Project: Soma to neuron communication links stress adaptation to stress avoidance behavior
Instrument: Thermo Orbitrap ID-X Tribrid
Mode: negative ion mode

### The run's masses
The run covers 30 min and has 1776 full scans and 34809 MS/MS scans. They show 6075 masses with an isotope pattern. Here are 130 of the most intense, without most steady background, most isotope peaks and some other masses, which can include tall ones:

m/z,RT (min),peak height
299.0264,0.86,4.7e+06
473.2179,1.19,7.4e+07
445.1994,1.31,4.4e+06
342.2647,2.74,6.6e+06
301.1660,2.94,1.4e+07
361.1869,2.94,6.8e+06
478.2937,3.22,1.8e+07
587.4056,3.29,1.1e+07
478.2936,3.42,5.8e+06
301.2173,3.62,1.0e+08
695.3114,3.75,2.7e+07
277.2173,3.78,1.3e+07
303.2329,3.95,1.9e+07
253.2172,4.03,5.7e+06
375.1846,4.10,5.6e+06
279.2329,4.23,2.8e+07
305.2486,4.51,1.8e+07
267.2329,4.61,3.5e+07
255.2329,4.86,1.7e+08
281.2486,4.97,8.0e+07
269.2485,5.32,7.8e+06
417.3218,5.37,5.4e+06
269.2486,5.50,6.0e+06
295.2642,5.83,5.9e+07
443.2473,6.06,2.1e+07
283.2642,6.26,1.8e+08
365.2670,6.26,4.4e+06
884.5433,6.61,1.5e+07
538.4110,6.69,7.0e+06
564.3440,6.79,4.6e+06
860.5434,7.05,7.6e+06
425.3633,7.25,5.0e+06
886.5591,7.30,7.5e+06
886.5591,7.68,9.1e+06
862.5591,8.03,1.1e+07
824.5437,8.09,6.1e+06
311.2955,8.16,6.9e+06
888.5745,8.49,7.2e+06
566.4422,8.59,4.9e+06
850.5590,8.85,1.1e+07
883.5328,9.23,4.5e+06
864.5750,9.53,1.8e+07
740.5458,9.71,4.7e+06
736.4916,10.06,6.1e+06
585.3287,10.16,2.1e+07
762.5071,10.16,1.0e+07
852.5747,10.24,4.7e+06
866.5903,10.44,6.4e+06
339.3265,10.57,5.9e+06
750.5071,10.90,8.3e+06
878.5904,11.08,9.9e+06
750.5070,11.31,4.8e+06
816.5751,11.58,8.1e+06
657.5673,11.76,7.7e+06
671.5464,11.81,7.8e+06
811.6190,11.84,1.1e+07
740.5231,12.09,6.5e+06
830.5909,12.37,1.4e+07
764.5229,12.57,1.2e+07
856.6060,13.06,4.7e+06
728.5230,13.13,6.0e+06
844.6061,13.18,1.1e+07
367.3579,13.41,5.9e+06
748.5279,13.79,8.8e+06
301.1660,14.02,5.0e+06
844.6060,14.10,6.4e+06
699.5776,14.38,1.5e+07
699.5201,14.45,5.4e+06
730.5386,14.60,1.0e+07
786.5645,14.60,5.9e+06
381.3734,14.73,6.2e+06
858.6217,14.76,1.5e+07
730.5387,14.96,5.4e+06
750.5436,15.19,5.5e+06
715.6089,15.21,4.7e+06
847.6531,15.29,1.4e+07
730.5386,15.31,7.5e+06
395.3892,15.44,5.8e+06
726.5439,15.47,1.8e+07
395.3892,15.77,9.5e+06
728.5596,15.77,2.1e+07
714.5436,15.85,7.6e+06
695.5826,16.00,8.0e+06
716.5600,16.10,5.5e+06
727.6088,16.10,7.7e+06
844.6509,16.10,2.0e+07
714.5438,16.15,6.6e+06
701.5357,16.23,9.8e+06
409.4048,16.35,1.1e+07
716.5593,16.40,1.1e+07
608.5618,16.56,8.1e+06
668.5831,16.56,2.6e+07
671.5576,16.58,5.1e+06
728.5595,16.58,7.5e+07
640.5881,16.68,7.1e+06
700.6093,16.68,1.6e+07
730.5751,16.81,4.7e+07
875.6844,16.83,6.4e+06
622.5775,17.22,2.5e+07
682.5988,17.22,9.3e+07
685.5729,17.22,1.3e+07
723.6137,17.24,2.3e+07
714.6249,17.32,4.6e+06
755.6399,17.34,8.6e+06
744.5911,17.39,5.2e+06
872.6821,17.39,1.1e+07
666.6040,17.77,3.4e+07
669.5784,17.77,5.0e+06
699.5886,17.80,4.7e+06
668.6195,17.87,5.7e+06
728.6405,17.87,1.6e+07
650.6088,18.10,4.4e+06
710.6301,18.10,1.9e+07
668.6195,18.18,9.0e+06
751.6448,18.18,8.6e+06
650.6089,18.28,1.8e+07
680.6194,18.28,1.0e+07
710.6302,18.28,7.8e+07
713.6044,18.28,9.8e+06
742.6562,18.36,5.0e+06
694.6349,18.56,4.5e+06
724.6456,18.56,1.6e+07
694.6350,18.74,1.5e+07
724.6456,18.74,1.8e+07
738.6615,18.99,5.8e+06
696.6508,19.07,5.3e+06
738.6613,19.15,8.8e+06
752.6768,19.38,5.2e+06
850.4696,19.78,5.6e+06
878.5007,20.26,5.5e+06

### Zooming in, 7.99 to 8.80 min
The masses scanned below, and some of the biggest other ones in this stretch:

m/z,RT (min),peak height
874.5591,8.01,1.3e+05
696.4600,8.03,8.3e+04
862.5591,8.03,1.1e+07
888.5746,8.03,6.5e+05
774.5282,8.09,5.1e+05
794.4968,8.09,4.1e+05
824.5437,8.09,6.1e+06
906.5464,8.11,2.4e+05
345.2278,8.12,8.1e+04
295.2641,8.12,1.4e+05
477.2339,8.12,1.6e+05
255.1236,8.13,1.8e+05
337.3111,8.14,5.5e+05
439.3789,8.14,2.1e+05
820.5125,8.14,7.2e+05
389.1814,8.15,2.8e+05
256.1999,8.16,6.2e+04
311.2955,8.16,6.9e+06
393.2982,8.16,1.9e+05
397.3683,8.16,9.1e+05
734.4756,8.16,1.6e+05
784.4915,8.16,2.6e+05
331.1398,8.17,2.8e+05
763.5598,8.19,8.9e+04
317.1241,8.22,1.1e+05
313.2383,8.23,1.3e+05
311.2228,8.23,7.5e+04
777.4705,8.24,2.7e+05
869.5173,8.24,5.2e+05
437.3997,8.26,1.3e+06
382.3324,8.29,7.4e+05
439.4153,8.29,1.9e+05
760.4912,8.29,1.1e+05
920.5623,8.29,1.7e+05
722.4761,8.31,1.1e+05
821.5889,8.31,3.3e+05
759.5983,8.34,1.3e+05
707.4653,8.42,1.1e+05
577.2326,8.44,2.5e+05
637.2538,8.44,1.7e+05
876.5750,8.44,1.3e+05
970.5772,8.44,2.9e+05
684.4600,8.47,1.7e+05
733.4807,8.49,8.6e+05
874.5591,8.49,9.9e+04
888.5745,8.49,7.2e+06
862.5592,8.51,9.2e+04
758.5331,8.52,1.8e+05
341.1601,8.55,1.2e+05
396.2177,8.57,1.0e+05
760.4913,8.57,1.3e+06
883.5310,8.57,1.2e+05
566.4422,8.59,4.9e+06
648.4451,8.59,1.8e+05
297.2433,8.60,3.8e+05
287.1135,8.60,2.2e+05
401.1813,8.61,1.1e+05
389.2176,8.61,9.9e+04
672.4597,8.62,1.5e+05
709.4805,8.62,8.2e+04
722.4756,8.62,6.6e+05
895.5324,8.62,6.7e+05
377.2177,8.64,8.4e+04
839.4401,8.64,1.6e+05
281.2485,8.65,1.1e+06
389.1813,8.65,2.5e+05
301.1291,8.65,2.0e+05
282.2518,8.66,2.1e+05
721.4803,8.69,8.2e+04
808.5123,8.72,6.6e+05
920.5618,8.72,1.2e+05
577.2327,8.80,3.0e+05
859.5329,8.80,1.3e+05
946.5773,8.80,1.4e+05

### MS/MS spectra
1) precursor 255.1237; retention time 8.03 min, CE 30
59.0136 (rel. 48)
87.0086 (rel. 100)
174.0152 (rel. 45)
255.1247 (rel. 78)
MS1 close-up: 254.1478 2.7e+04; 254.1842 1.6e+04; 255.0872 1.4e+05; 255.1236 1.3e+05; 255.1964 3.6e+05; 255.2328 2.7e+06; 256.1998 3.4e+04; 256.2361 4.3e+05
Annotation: Best ion formula, uncertain: C13H19O5-. (p = 0.72) The spectrum may be mixed.
Annotated peaks: 255.1247 precursor; 87.0086 C3H3O3- loss of C10H16O2; 59.0136 C2H3O2- loss of C11H16O3

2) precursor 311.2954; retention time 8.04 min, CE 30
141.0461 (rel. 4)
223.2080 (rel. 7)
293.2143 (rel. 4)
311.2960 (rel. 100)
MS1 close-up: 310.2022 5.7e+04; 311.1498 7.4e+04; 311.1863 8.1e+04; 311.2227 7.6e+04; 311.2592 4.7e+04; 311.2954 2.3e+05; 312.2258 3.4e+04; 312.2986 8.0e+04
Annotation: Best ion formula, uncertain: C20H39O2-. May be an in-source fragment. The spectrum may be mixed.

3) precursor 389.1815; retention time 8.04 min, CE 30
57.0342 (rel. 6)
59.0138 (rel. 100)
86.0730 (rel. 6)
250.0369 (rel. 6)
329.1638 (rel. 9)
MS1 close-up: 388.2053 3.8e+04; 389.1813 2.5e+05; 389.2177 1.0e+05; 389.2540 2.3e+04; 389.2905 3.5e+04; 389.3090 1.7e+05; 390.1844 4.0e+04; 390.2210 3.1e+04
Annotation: Composition C18H29O9-; not identified further. (p = 0.96).
Annotated peaks: 59.0138 C2H3O2-; 57.0342 C3H5O-

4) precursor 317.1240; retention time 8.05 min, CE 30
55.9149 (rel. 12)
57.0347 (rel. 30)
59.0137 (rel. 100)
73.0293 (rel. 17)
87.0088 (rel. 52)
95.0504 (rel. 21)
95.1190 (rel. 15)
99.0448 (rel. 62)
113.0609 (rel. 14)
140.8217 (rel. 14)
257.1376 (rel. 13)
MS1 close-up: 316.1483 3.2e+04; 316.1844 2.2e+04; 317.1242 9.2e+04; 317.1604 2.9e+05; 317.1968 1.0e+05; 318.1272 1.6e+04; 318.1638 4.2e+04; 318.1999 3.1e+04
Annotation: Best ion formula, uncertain: C14H21O8-. (p = 0.57) The spectrum may be mixed.
Annotated peaks: 113.0609 C6H9O2-; 99.0448 C5H7O2-; 95.0504 C6H7O-; 87.0088 C3H3O3-; 73.0293 C3H5O2-; 59.0137 C2H3O2-; 57.0347 C3H5O-

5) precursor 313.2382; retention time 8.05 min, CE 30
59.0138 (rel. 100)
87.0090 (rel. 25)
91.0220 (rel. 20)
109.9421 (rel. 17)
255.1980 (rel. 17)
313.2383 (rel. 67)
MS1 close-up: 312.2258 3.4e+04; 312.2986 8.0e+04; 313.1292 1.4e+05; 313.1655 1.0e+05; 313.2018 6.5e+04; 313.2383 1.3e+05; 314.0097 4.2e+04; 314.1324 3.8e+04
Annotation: Composition C18H33O4-; not identified further. (p = 0.96).
Annotated peaks: 313.2383 precursor; 87.0090 C3H3O3-; 59.0138 C2H3O2-

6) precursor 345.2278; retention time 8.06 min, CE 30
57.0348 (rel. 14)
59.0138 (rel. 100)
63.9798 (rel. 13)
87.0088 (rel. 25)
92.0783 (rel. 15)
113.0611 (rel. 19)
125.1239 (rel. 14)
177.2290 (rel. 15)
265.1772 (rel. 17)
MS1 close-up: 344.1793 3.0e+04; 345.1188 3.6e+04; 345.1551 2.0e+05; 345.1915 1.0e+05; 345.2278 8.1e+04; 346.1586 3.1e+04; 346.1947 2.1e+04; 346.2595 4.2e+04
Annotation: Best ion formula, uncertain: C18H33O6-. (p = 0.85) The spectrum may be mixed.
Annotated peaks: 113.0611 C6H9O2-; 87.0088 C3H3O3-; 59.0138 C2H3O2-; 57.0348 C3H5O-

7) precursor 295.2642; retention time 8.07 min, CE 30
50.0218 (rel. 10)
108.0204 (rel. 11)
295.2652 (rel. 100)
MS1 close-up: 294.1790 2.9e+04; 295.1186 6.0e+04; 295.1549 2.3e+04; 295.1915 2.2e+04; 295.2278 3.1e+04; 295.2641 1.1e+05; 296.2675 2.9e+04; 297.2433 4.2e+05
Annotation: Composition C19H35O2-; not identified further. May be an in-source fragment. The spectrum may be mixed.

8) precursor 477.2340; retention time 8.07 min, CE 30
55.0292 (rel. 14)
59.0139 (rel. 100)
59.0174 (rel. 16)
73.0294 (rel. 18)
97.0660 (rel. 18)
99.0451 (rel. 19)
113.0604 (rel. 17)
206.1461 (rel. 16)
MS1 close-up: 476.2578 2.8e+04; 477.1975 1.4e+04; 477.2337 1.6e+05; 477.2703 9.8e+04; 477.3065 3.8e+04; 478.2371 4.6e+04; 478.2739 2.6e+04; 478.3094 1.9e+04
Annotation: Composition C22H37O11-; not identified further. (p = 0.96).
Annotated peaks: 113.0604 C6H9O2-; 99.0451 C5H7O2-; 97.0660 C6H9O-; 73.0294 C3H5O2-; 59.0139 C2H3O2-

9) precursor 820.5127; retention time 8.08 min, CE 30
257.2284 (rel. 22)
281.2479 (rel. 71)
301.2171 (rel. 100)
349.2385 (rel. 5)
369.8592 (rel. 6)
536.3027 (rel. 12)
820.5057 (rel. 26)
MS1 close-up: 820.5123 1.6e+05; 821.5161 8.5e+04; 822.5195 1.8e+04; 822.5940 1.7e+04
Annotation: C45H75NO10P-; most likely C45H76NO10P as [M-H]-. No structure assigned. (p = 0.74). Likely class: Glycerophospholipids.
Annotated peaks: 820.5057 precursor; 349.2385 C21H33O4-; 301.2171 C20H29O2-; 281.2479 C18H33O2-; 257.2284 C19H29-

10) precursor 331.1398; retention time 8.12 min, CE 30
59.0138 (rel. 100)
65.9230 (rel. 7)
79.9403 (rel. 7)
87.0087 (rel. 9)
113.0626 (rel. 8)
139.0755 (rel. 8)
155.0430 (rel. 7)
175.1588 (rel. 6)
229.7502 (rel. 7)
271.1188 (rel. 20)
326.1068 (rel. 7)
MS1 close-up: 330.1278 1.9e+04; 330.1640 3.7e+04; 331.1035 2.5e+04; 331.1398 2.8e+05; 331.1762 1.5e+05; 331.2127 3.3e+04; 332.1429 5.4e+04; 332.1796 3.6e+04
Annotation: Composition C15H23O8-; not identified further. This scan alone may not settle the call. (p = 0.97).
Annotated peaks: 271.1188 C13H19O6- loss of C2H4O2; 139.0755 C8H11O2- loss of C7H12O6; 87.0087 C3H3O3-; 59.0138 C2H3O2-

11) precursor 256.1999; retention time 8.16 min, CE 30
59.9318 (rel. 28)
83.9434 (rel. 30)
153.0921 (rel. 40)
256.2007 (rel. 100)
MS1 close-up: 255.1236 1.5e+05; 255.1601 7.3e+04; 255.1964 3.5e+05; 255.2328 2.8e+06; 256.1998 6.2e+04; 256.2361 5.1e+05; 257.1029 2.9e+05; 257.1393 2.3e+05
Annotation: Best ion formula, uncertain: C15H27O3-. What was isolated is the M+1 isotope of that ion. The spectrum may be mixed.

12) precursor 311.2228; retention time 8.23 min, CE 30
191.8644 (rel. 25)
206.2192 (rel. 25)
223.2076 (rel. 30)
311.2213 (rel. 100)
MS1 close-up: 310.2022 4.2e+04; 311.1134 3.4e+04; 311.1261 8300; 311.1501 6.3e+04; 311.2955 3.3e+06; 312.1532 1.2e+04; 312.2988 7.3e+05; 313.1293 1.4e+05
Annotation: Best ion formula, uncertain: C18H31O4-. This scan alone may not settle the call. The spectrum may be mixed.

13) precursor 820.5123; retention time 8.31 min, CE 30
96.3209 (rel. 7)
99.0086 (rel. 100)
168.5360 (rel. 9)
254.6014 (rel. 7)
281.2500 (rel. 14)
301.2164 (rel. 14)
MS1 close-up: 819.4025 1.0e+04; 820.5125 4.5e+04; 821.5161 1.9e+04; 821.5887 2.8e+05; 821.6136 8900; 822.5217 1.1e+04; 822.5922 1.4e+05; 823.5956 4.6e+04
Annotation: Likely the lipid PE 38:7 (C43H72NO8P, [M+CH3COO]-). Another ion of the same compound would help confirm this. (p = 0.74).
Annotated peaks: 301.2164 C20H29O2-; 99.0086 C4H3O3-

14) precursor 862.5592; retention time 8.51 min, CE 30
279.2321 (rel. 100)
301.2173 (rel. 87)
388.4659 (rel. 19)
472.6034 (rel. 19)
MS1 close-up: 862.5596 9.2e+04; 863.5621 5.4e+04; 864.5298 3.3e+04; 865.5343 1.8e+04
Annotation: Best ion formula, uncertain: C48H81NO10P-. (p = 0.87). Likely class: Glycerophospholipids.
Annotated peaks: 301.2173 C20H29O2-; 279.2321 C18H31O2-

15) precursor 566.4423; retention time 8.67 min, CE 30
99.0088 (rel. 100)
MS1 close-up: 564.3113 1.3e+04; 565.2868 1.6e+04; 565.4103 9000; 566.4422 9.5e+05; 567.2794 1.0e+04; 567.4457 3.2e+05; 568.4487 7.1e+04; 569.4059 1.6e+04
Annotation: Best ion formula, uncertain: C33H60NO6-. This scan alone may not settle the call. (p = 0.71).
Annotated peaks: 99.0088 C4H3O3-

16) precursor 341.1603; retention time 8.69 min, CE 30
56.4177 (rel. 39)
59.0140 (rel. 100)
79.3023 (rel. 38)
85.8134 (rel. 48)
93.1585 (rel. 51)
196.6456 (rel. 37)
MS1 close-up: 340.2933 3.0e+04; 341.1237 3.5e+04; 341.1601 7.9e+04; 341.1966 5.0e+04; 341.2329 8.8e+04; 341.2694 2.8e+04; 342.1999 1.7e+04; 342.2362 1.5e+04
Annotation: Best ion formula, uncertain: C17H25O7-. This scan alone may not settle the call. The spectrum may be mixed.

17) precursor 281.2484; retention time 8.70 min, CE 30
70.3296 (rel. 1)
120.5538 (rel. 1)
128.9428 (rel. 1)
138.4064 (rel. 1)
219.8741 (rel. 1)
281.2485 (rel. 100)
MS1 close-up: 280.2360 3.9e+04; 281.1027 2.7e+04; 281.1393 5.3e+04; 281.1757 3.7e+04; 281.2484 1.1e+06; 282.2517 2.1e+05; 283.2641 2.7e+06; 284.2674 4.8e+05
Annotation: Best ion formula, uncertain: C18H33O2-. This scan alone may not settle the call.

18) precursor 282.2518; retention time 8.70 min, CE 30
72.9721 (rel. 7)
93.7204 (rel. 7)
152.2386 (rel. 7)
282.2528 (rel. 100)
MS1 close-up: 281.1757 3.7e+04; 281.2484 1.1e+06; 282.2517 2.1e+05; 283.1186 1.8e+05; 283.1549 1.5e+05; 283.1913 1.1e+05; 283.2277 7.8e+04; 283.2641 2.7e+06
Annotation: Best ion formula, uncertain: C18H33O2-. What was isolated is the M+1 isotope of that ion.

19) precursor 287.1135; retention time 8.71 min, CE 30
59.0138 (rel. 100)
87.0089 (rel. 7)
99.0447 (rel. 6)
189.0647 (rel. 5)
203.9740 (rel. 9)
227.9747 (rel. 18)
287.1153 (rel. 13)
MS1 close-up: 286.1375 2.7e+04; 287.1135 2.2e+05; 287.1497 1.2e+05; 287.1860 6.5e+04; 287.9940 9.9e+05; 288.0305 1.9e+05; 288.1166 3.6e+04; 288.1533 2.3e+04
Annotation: Best ion formula, uncertain: C13H19O7-. (p = 0.56).
Annotated peaks: 287.1153 precursor; 99.0447 C5H7O2- loss of C8H12O5; 87.0089 C3H3O3-; 59.0138 C2H3O2-

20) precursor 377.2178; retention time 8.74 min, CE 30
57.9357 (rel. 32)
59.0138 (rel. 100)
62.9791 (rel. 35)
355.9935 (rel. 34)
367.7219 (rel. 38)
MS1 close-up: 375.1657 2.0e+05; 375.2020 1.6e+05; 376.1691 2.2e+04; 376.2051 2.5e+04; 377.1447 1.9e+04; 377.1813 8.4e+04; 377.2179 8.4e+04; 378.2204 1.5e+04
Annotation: Best ion formula, uncertain: C18H33O8-. Some main peaks are unassigned, so the spectrum may be mixed. The spectrum may be mixed.

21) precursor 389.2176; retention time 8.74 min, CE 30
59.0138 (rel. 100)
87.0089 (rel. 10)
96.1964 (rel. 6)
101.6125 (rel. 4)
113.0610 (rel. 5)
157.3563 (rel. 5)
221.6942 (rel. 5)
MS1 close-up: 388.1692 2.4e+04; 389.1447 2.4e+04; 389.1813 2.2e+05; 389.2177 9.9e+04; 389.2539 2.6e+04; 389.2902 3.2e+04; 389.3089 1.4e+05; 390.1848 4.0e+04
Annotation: Composition C19H33O8-; not identified further. (p = 0.95) The spectrum may be mixed.
Annotated peaks: 113.0610 C6H9O2-; 87.0089 C3H3O3-; 59.0138 C2H3O2-

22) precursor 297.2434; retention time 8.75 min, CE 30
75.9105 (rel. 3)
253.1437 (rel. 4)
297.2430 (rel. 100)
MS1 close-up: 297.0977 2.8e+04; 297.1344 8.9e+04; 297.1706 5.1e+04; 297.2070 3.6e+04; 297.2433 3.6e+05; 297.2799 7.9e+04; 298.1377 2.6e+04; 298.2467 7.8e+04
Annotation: Composition C18H33O3-; not identified further. This scan alone may not settle the call.

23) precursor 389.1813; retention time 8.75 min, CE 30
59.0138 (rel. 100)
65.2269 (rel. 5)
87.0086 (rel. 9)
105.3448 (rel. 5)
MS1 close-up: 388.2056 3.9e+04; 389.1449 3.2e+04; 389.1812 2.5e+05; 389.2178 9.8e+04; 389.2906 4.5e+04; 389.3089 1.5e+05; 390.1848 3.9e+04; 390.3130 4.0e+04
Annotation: Best ion formula, uncertain: C18H29O9-. (p = 0.67) The spectrum may be mixed.
Annotated peaks: 87.0086 C3H3O3-; 59.0138 C2H3O2-

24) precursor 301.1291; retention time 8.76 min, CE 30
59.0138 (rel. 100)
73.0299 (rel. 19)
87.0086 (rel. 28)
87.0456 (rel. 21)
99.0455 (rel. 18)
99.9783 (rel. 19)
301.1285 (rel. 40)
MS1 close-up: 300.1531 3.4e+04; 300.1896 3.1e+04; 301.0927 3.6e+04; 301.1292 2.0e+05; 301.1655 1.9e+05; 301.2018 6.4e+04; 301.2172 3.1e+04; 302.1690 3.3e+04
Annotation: Best ion formula, uncertain: C14H21O7-. (p = 0.87) The spectrum may be mixed.
Annotated peaks: 301.1285 precursor; 99.0455 C5H7O2-; 87.0456 C4H7O2-; 87.0086 C3H3O3-; 73.0299 C3H5O2-; 59.0138 C2H3O2-

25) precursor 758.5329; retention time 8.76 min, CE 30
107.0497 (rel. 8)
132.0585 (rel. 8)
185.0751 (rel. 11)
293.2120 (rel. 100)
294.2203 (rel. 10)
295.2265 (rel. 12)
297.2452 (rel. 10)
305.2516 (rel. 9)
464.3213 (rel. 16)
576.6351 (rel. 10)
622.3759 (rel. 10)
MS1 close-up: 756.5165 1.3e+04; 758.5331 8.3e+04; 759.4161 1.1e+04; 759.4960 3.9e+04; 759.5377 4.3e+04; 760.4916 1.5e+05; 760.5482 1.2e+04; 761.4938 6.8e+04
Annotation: Best ion formula, uncertain: C41H77NO9P-. (p = 0.66).
Annotated peaks: 294.2203 C14H33NO3P-; 293.2120 C18H29O3-; 107.0497 C7H7O-

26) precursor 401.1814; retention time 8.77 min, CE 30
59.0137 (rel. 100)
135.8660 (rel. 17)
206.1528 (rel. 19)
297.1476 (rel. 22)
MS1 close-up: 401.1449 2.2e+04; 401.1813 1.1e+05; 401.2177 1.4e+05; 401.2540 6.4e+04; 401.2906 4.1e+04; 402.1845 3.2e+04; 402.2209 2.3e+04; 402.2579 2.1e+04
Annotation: Best ion formula, uncertain: C19H29O9-. (p = 0.64) The spectrum may be mixed.
Annotated peaks: 59.0137 C2H3O2-

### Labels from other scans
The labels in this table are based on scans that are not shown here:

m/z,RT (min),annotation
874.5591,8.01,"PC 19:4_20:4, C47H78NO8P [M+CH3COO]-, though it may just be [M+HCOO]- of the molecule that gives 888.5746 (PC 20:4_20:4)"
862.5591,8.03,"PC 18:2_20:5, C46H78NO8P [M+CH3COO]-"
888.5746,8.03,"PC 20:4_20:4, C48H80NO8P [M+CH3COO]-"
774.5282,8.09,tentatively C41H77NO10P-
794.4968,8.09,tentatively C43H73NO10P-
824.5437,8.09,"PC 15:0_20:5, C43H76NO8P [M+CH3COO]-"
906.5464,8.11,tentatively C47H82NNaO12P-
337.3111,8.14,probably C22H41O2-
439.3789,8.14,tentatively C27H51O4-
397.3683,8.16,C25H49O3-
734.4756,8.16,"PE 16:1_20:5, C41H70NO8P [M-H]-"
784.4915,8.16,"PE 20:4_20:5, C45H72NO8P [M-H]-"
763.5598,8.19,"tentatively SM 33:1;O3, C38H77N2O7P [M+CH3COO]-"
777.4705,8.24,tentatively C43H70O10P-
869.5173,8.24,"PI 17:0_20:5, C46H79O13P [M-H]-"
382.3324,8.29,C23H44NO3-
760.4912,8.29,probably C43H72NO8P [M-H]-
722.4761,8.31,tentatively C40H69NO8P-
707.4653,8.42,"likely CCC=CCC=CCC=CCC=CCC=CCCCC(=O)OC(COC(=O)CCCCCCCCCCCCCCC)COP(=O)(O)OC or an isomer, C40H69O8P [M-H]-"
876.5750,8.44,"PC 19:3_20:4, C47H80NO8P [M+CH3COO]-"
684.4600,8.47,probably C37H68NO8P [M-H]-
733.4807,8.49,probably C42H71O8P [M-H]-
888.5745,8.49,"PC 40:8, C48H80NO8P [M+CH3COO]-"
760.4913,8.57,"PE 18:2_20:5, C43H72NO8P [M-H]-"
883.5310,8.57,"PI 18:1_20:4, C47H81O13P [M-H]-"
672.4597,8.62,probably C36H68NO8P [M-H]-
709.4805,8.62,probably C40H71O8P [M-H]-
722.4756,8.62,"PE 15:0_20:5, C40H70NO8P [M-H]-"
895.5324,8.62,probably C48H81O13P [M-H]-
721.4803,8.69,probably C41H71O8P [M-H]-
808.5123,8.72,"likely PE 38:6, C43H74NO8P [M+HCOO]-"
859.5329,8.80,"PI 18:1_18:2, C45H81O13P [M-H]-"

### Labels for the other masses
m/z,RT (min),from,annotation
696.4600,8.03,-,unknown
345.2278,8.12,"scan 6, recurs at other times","tentatively C18H33O6- (the spectrum may be mixed) (perhaps background, or a peak's tail)"
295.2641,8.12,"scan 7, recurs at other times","probably C19H35O2- (the spectrum may be mixed) (perhaps background, or a peak's tail)"
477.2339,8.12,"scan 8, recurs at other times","C22H37O11- (perhaps background, or a peak's tail)"
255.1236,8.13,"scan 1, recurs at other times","tentatively C13H19O5- (the spectrum may be mixed) (perhaps background, or a peak's tail)"
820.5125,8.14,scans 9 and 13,"likely PE 38:7, C43H72NO8P [M+CH3COO]-"
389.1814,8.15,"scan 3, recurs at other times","C18H29O9- (perhaps background, or a peak's tail)"
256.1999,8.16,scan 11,perhaps an isotope peak of C15H27O3-
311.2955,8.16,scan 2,tentatively C20H39O2- (the spectrum may be mixed)
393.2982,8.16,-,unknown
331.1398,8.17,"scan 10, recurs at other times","probably C15H23O8- (perhaps background, or a peak's tail)"
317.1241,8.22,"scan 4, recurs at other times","tentatively C14H21O8- (the spectrum may be mixed) (perhaps background, or a peak's tail)"
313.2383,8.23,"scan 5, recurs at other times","C18H33O4- (perhaps background, or a peak's tail)"
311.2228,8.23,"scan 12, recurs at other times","tentatively C18H31O4- (the spectrum may be mixed) (perhaps background, or a peak's tail)"
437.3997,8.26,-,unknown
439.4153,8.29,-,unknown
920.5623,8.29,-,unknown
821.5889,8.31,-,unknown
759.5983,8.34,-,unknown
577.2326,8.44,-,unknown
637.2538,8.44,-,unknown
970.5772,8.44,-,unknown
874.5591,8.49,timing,probably [M+HCOO]- of the molecule that gives 888.5745 (PC 40:8)
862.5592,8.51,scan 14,tentatively C48H81NO10P-
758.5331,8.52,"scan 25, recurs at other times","tentatively C41H77NO9P- (perhaps background, or a peak's tail)"
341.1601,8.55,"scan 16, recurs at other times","tentatively C17H25O7- (the spectrum may be mixed) (perhaps background, or a peak's tail)"
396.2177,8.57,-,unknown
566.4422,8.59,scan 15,tentatively C33H60NO6-
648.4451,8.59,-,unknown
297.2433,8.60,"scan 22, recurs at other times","probably C18H33O3- (perhaps background, or a peak's tail)"
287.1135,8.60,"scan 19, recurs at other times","tentatively C13H19O7- (perhaps background, or a peak's tail)"
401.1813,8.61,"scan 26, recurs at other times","tentatively C19H29O9- (the spectrum may be mixed) (perhaps background, or a peak's tail)"
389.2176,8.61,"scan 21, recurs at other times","C19H33O8- (the spectrum may be mixed) (perhaps background, or a peak's tail)"
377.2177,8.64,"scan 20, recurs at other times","tentatively C18H33O8- (the spectrum may be mixed) (perhaps background, or a peak's tail)"
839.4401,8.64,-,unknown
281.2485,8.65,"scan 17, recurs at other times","tentatively C18H33O2- (perhaps background, or a peak's tail)"
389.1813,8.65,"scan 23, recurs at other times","tentatively C18H29O9- (the spectrum may be mixed) (perhaps background, or a peak's tail)"
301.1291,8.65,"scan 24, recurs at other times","tentatively C14H21O7- (the spectrum may be mixed) (perhaps background, or a peak's tail)"
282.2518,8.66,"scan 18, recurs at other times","perhaps an isotope peak of C18H33O2- (perhaps background, or a peak's tail)"
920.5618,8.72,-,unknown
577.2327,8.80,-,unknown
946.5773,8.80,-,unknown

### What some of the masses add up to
- At 8.49 min, 2 masses probably come from one molecule, PC 40:8 (C48H80NO8P): 888.5745 [M+CH3COO]- and 874.5591 [M+HCOO]-.